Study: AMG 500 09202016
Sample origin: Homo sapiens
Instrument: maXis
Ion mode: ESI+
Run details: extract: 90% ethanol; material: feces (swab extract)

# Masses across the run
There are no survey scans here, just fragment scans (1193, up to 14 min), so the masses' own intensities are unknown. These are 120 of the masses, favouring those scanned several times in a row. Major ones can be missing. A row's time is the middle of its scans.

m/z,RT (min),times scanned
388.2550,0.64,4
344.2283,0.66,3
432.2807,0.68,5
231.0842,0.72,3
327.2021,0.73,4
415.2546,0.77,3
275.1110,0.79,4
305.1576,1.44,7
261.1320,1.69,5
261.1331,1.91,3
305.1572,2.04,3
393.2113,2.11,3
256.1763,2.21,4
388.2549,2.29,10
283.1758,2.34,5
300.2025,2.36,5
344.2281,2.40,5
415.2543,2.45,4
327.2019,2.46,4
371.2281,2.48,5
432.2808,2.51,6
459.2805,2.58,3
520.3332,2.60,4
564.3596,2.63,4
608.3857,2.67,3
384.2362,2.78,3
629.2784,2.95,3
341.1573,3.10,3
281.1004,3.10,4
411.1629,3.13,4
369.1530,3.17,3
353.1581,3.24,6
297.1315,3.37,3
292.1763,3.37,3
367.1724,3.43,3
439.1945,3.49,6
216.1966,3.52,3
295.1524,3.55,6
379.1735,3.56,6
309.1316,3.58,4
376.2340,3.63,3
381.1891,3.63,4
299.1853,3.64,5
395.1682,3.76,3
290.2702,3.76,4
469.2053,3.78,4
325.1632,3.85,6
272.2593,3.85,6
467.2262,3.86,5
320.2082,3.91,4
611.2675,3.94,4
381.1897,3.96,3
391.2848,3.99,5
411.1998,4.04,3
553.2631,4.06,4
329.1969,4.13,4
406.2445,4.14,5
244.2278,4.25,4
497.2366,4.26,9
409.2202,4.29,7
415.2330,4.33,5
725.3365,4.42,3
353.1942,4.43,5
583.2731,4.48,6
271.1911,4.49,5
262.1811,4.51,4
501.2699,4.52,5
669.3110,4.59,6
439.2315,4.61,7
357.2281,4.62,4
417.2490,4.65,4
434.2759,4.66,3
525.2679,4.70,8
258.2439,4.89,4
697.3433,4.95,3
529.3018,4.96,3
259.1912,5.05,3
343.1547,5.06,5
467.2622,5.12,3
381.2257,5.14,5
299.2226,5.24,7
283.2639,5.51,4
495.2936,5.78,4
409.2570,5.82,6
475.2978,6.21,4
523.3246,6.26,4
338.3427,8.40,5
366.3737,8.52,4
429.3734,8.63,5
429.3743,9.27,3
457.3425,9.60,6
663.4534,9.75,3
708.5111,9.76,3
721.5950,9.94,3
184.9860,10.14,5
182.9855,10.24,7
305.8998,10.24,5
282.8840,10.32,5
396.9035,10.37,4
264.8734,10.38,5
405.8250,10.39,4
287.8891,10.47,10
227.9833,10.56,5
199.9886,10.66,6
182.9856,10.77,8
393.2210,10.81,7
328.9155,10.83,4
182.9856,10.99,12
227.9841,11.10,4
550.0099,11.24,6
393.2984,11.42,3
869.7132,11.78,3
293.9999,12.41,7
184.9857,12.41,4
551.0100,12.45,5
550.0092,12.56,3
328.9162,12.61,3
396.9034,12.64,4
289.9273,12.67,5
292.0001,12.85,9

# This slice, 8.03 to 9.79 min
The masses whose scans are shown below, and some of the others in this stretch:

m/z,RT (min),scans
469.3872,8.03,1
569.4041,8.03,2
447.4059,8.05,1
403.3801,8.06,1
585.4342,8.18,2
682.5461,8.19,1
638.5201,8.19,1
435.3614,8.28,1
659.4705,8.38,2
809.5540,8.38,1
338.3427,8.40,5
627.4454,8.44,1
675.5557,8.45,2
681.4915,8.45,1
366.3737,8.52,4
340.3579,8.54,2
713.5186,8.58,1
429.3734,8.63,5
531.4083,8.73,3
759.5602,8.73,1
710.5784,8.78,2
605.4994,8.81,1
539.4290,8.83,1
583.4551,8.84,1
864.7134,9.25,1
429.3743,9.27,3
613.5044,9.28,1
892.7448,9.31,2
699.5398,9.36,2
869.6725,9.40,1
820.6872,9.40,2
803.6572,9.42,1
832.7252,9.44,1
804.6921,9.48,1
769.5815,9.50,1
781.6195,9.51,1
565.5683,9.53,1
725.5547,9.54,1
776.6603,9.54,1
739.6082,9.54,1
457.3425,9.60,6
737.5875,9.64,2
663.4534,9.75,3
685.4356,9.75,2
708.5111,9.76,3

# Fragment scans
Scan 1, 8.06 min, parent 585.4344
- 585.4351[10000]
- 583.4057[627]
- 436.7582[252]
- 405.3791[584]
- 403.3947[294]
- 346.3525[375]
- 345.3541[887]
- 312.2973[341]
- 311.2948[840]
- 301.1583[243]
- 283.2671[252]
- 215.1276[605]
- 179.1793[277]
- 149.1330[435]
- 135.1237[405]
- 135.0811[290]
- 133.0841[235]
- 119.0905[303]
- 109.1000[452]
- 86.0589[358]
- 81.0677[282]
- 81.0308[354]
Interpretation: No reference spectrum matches. No confident formula. Low-mass fragments fit 149.1330 C11H17+, 135.0811 C9H11O+.

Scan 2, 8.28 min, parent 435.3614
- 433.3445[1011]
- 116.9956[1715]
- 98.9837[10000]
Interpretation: Ion C24H52O4P+, likely [M+H]+ of C24H51O4P; structure open. Confidence 0.89.
Peak assignments:
- m/z 98.9837 H4O4P+

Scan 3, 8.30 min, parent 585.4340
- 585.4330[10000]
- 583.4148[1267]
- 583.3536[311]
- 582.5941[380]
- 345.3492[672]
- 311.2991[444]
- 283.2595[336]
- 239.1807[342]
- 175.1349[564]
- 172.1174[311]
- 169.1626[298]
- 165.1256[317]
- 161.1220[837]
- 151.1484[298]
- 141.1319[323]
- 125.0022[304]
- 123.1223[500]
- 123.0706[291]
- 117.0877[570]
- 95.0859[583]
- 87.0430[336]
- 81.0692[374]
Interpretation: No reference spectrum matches. No confident formula. Low-mass fragments fit 151.1484 C11H19+, 95.0859 C7H11+, 81.0692 C6H9+.

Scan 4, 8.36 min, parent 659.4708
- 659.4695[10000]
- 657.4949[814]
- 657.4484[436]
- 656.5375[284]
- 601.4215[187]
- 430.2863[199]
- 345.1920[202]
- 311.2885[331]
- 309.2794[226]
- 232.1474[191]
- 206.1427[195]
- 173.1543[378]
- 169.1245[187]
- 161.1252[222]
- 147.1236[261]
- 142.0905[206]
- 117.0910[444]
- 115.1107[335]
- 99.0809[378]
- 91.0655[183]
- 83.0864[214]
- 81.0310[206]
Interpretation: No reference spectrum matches. No confident formula. Low-mass fragments fit 173.1543 C10H21O2+, 147.1236 C5H15N4O+, 99.0809 C6H11O+, 83.0864 C6H11+.

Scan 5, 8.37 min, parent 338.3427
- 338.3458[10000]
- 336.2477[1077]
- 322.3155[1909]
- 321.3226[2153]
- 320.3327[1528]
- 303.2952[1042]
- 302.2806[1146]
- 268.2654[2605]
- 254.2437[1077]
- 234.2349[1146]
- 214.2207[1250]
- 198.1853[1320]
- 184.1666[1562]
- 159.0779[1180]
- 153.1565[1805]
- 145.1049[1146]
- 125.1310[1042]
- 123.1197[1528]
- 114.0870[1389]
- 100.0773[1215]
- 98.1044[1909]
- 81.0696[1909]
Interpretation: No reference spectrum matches. No confident formula. Precursor loses H2O to 320.3327. Low-mass fragments fit 81.0696 C6H9+.

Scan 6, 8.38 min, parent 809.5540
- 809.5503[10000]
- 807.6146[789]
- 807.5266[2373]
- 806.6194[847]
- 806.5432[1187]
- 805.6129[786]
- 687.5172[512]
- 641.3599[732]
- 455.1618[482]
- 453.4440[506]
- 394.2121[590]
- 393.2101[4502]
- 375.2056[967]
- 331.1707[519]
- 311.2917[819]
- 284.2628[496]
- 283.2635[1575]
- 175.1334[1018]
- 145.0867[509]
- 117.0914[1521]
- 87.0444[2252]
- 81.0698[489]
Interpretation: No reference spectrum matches. No confident formula. Low-mass fragments fit 145.0867 C7H13O3+, 87.0444 C4H7O2+, 81.0698 C6H9+.

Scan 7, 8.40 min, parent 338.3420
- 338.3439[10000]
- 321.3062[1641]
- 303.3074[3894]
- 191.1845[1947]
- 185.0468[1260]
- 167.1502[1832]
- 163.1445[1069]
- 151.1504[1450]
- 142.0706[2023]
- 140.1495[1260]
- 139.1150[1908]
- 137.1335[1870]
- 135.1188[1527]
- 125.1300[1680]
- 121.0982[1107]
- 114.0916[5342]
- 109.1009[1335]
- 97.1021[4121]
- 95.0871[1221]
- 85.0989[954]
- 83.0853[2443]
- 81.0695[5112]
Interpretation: Composition C22H44NO+; not identified further.

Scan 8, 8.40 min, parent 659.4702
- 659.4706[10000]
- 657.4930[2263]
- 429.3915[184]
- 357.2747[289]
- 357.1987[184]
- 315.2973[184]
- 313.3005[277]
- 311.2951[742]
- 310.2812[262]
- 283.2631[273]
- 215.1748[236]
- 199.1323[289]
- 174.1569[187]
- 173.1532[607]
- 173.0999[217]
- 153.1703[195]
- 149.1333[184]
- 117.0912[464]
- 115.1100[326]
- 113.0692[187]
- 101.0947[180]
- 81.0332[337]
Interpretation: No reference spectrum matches. No confident formula. Low-mass fragments fit 149.1333 C11H17+.

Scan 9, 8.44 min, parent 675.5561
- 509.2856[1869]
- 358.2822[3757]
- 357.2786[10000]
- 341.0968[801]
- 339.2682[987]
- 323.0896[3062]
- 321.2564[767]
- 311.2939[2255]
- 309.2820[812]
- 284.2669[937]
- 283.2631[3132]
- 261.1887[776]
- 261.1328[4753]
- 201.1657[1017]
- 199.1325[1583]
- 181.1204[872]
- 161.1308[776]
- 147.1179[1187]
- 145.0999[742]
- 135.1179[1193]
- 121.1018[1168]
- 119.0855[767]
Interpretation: Best ion formula, uncertain: C42H75O6+. Confidence 0.84.
Peak assignments:
- m/z 357.2786 C24H37O2+
- m/z 339.2682 C24H35O+
- m/z 321.2564 C24H33+
- m/z 311.2939 C20H39O2+
- m/z 283.2631 C18H35O2+
- m/z 261.1328 C12H21O6+
- m/z 199.1325 C11H19O3+
- m/z 147.1179 C11H15+
- m/z 135.1179 C10H15+
- m/z 121.1018 C9H13+
- m/z 119.0855 C9H11+

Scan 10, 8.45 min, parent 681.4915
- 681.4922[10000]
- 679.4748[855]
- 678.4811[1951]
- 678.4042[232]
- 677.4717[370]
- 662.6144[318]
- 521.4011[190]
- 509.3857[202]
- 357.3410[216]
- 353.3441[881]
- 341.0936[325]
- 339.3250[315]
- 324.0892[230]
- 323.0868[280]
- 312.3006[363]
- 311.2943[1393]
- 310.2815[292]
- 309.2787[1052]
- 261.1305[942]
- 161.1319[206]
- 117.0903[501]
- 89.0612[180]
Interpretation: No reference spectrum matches. No confident formula. Low-mass fragments fit 161.1319 C12H17+.

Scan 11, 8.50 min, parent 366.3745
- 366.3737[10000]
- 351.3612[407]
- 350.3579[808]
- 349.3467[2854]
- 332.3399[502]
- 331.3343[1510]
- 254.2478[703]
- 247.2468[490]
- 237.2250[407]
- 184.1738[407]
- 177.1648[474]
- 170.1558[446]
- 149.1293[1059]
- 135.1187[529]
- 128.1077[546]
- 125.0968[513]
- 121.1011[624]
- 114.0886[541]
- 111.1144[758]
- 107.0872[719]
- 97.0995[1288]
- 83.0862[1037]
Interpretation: Likely the lipid FA 24:1 amide (C24H47NO, [M+H]+).

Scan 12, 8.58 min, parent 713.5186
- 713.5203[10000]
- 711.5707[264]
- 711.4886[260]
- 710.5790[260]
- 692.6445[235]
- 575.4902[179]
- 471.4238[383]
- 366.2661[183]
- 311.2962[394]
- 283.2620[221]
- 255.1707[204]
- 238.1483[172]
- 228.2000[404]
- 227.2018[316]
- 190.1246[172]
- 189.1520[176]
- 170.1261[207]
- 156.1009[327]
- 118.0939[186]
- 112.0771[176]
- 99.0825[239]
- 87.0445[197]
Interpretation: Best ion formula, uncertain: C38H74NaO10+. Another ion of the same compound would help confirm this.

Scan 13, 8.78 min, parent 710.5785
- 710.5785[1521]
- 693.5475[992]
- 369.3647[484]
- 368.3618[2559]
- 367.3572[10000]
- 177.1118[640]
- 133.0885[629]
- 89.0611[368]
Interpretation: Tentatively CCCCCCCCCCCCCCCCCCCCCC(=O)OCCOCCOCCOCCOCCOCCOCCOCCO or a related isomer (C38H76O10, [M+NH4]+). Confidence 0.52.
Peak assignments:
- m/z 710.5785 C38H80NO10+ precursor
- m/z 693.5475 C38H77O10+ (loss of NH3)
- m/z 367.3572 C24H47O2+
Possible structures for C38H76O10 [M+NH4]+ (probability):
- CCCCCCCCCCCCCCCCCCCCCC(=O)OCCOCCOCCOCCOCCOCCOCCOCCO 0.39
- not listed 0.61

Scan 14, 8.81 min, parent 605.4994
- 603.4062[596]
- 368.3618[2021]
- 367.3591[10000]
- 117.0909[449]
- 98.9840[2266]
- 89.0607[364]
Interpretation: Ion C34H69O8+, likely [M+H]+ of C34H68O8; structure open. Confidence 0.93.
Peak assignments:
- m/z 367.3591 C24H47O2+
- m/z 117.0909 C6H13O2+
Possible structures for C34H68O8 [M+H]+ (probability):
- CCCCCCCCCCCCCCCCCCCCCC(=O)OCCOCCOCCOCCOCCOCCO (in silico) 0.20
- not listed 0.80

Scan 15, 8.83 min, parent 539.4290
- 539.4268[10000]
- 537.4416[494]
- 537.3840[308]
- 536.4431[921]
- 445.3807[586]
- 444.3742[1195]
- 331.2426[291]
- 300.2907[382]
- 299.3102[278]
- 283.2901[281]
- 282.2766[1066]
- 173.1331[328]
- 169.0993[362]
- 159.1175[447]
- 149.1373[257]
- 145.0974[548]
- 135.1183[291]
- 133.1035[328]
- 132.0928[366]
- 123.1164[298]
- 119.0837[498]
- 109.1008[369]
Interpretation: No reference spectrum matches. No confident formula. Low-mass fragments fit 173.1331 C13H17+, 159.1175 C12H15+, 123.1164 C9H15+, 109.1008 C8H13+.

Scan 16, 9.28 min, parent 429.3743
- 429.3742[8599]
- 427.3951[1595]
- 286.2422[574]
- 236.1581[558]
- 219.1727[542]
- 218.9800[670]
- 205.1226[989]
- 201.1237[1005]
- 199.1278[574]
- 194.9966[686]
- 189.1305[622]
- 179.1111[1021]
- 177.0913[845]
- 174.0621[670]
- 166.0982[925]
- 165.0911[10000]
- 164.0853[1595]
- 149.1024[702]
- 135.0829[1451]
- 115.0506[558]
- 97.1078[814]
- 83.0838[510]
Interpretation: Best ion formula, uncertain: C29H49O2+. Confidence 0.85.
Peak assignments:
- m/z 429.3742 C29H49O2+ precursor
- m/z 205.1226 C13H17O2+
- m/z 177.0913 C11H13O2+
- m/z 165.0911 C10H13O2+

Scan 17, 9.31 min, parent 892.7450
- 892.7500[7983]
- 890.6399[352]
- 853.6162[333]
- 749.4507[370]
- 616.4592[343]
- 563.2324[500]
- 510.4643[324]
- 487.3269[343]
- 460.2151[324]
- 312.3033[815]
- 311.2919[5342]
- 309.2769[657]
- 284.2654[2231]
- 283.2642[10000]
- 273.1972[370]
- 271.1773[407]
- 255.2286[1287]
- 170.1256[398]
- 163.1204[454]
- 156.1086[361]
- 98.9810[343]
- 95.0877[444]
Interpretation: Best ion formula, uncertain: C50H102NO11+. Another ion of the same compound would help confirm this. Confidence 0.51.
Peak assignments:
- m/z 892.7500 C50H102NO11+ precursor
- m/z 283.2642 C18H35O2+

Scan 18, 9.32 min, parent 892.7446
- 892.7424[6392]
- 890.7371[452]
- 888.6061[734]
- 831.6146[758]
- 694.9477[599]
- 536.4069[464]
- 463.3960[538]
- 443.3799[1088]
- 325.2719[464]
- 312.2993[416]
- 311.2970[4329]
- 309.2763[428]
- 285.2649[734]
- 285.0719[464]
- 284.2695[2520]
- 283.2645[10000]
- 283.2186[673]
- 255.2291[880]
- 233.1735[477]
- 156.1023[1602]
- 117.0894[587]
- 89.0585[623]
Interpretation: Best ion formula, uncertain: C50H102NO11+. Another ion of the same compound would help confirm this. Confidence 0.59.
Peak assignments:
- m/z 463.3960 C33H51O+
- m/z 325.2719 C20H37O3+
- m/z 283.2645 C18H35O2+
- m/z 233.1735 C12H25O4+
- m/z 156.1023 C8H14NO2+

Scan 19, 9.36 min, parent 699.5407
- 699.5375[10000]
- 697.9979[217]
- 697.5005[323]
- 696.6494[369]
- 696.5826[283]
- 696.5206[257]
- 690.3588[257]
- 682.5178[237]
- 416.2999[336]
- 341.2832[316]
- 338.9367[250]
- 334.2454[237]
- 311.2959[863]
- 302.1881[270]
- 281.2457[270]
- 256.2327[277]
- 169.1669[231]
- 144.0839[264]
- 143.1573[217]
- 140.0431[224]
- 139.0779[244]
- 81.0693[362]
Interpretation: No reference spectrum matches. No confident formula. Precursor loses NH3 to 682.5178. Low-mass fragments fit 81.0693 C6H9+.

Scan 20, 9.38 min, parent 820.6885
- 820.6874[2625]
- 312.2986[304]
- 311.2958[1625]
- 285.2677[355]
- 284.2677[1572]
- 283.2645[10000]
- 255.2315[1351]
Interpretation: Best ion formula, uncertain: C46H94NO10+. Confidence 0.70.
Peak assignments:
- m/z 820.6874 C46H94NO10+ precursor
- m/z 311.2958 C20H39O2+
- m/z 283.2645 C18H35O2+
- m/z 255.2315 C16H31O2+
Possible structures for C46H90O10 [M+NH4]+ (probability):
- CCCCCCCCCCCCCCCC(=O)OCCOCCOCCOCCOCCOCCOCCOC(=O)CCCCCCCCCCCCCCC 0.33
- not listed 0.67

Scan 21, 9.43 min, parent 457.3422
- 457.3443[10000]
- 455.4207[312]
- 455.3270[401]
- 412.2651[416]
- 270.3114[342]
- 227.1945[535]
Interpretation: Best ion formula, uncertain: C28H45N2O3+.

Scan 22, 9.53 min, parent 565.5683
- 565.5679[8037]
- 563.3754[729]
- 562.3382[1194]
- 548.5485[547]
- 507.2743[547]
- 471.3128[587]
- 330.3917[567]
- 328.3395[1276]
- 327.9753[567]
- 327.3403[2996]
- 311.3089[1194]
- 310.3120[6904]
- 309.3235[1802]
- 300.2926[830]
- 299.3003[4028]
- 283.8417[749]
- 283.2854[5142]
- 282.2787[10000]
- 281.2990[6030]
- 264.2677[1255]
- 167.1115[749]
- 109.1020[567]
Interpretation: Composition C36H73N2O2+; not identified further. A better scan would help confirm this. Confidence 0.98.
Peak assignments:
- m/z 565.5679 C36H73N2O2+ precursor
- m/z 310.3120 C20H40NO+
- m/z 282.2787 C18H36NO+
- m/z 264.2677 C18H34N+
- m/z 109.1020 C8H13+

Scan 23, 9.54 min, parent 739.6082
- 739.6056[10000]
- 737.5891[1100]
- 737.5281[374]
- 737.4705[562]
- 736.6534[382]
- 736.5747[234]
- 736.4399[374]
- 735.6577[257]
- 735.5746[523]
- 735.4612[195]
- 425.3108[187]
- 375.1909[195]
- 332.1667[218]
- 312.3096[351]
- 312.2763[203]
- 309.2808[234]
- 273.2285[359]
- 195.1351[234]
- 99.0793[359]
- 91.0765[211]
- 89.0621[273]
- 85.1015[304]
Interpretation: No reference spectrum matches. No confident formula. Low-mass fragments fit 91.0765 C4H11O2+, 85.1015 C6H13+.

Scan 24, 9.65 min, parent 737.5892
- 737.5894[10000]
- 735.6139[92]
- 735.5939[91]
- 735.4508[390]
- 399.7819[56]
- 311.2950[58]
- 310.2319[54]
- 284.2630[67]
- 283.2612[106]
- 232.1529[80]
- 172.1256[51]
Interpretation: Best ion formula, uncertain: C44H81O8+. A better scan would help confirm this.

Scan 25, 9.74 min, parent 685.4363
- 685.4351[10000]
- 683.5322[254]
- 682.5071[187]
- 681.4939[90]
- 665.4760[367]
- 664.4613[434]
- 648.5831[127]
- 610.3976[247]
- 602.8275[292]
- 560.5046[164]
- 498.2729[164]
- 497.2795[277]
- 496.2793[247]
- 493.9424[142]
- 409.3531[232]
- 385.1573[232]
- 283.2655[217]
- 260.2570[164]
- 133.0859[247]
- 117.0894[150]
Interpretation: Best ion formula, uncertain: C42H63NaO4P+. Another ion of the same compound would help confirm this.

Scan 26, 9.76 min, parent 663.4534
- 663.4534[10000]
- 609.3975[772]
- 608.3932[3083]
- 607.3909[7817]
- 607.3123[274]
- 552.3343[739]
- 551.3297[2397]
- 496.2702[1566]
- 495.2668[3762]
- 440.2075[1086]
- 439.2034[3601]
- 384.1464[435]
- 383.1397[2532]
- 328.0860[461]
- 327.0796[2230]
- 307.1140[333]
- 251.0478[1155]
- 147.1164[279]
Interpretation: Level 2: Tris(2,4-di-tert-butylphenyl)phosphate | C42H63O4P | [M+H]+ | CC(C)(C)c1ccc(OP(=O)(Oc2ccc(C(C)(C)C)cc2C(C)(C)C)Oc2ccc(C(C)(C)C)cc2C(C)(C)C)c(C(C)(C)C)c1.
Peak assignments:
- m/z 663.4534 C42H64O4P+ precursor
- m/z 607.3909 C38H56O4P+ (loss of C4H8)
- m/z 551.3297 C34H48O4P+
- m/z 495.2668 C30H40O4P+
- m/z 439.2034 C26H32O4P+
- m/z 383.1397 C22H24O4P+

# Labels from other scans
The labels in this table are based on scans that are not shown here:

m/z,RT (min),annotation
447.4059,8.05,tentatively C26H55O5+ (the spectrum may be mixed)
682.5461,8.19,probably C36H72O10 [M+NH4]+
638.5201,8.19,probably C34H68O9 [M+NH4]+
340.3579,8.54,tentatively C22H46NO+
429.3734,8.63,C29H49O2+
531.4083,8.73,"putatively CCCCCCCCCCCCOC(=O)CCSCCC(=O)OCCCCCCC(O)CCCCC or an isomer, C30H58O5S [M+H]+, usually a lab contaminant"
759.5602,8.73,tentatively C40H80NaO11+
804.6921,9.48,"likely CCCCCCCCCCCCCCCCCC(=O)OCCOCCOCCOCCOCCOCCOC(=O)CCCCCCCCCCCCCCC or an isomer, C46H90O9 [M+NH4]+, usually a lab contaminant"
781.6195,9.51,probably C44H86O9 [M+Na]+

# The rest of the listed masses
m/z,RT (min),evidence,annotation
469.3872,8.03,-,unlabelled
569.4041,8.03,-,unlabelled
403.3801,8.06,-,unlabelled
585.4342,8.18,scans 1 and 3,unlabelled
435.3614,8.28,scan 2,probably C24H51O4P [M+H]+
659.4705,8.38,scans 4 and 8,unlabelled
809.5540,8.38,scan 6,unlabelled
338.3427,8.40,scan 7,probably C22H44NO+
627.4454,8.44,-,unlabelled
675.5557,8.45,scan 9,tentatively C42H75O6+
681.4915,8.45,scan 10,unlabelled
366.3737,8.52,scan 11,"likely FA 24:1 amide, C24H47NO [M+H]+"
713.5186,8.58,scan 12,tentatively C38H74NaO10+
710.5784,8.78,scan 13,"tentatively CCCCCCCCCCCCCCCCCCCCCC(=O)OCCOCCOCCOCCOCCOCCOCCOCCO or an isomer, C38H76O10 [M+NH4]+, usually a lab contaminant"
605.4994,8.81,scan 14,probably C34H68O8 [M+H]+
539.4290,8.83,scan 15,unlabelled
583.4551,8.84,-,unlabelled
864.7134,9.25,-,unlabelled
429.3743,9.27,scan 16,tentatively C29H49O2+
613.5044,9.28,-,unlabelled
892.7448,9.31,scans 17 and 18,tentatively C50H102NO11+
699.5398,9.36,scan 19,unlabelled
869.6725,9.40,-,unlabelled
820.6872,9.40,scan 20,tentatively C46H94NO10+
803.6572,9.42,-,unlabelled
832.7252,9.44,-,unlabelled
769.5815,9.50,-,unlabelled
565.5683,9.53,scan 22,probably C36H73N2O2+
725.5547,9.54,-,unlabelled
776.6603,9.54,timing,probably [M+NH4]+ of the molecule that gives 781.6195 (C44H86O9)
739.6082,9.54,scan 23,unlabelled
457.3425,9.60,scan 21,tentatively C28H45N2O3+
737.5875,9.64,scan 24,tentatively C44H81O8+
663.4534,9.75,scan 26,"putatively Tris(2,4-di-tert-butylphenyl)phosphate, C42H63O4P [M+H]+, usually a lab contaminant"
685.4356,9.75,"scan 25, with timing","probably [M+Na]+ of the molecule that gives 663.4534 (putatively Tris(2,4-di-tert-butylphenyl)phosphate), usually a lab contaminant"
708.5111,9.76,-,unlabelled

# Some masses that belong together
- At 9.51 min, 2 masses probably come from one molecule, C44H86O9: 781.6195 [M+Na]+ and 776.6603 [M+NH4]+.
- At 9.75 min, 2 masses probably come from one molecule, putatively Tris(2,4-di-tert-butylphenyl)phosphate (C42H63O4P), usually a lab contaminant: 663.4534 [M+H]+ and 685.4356 [M+Na]+.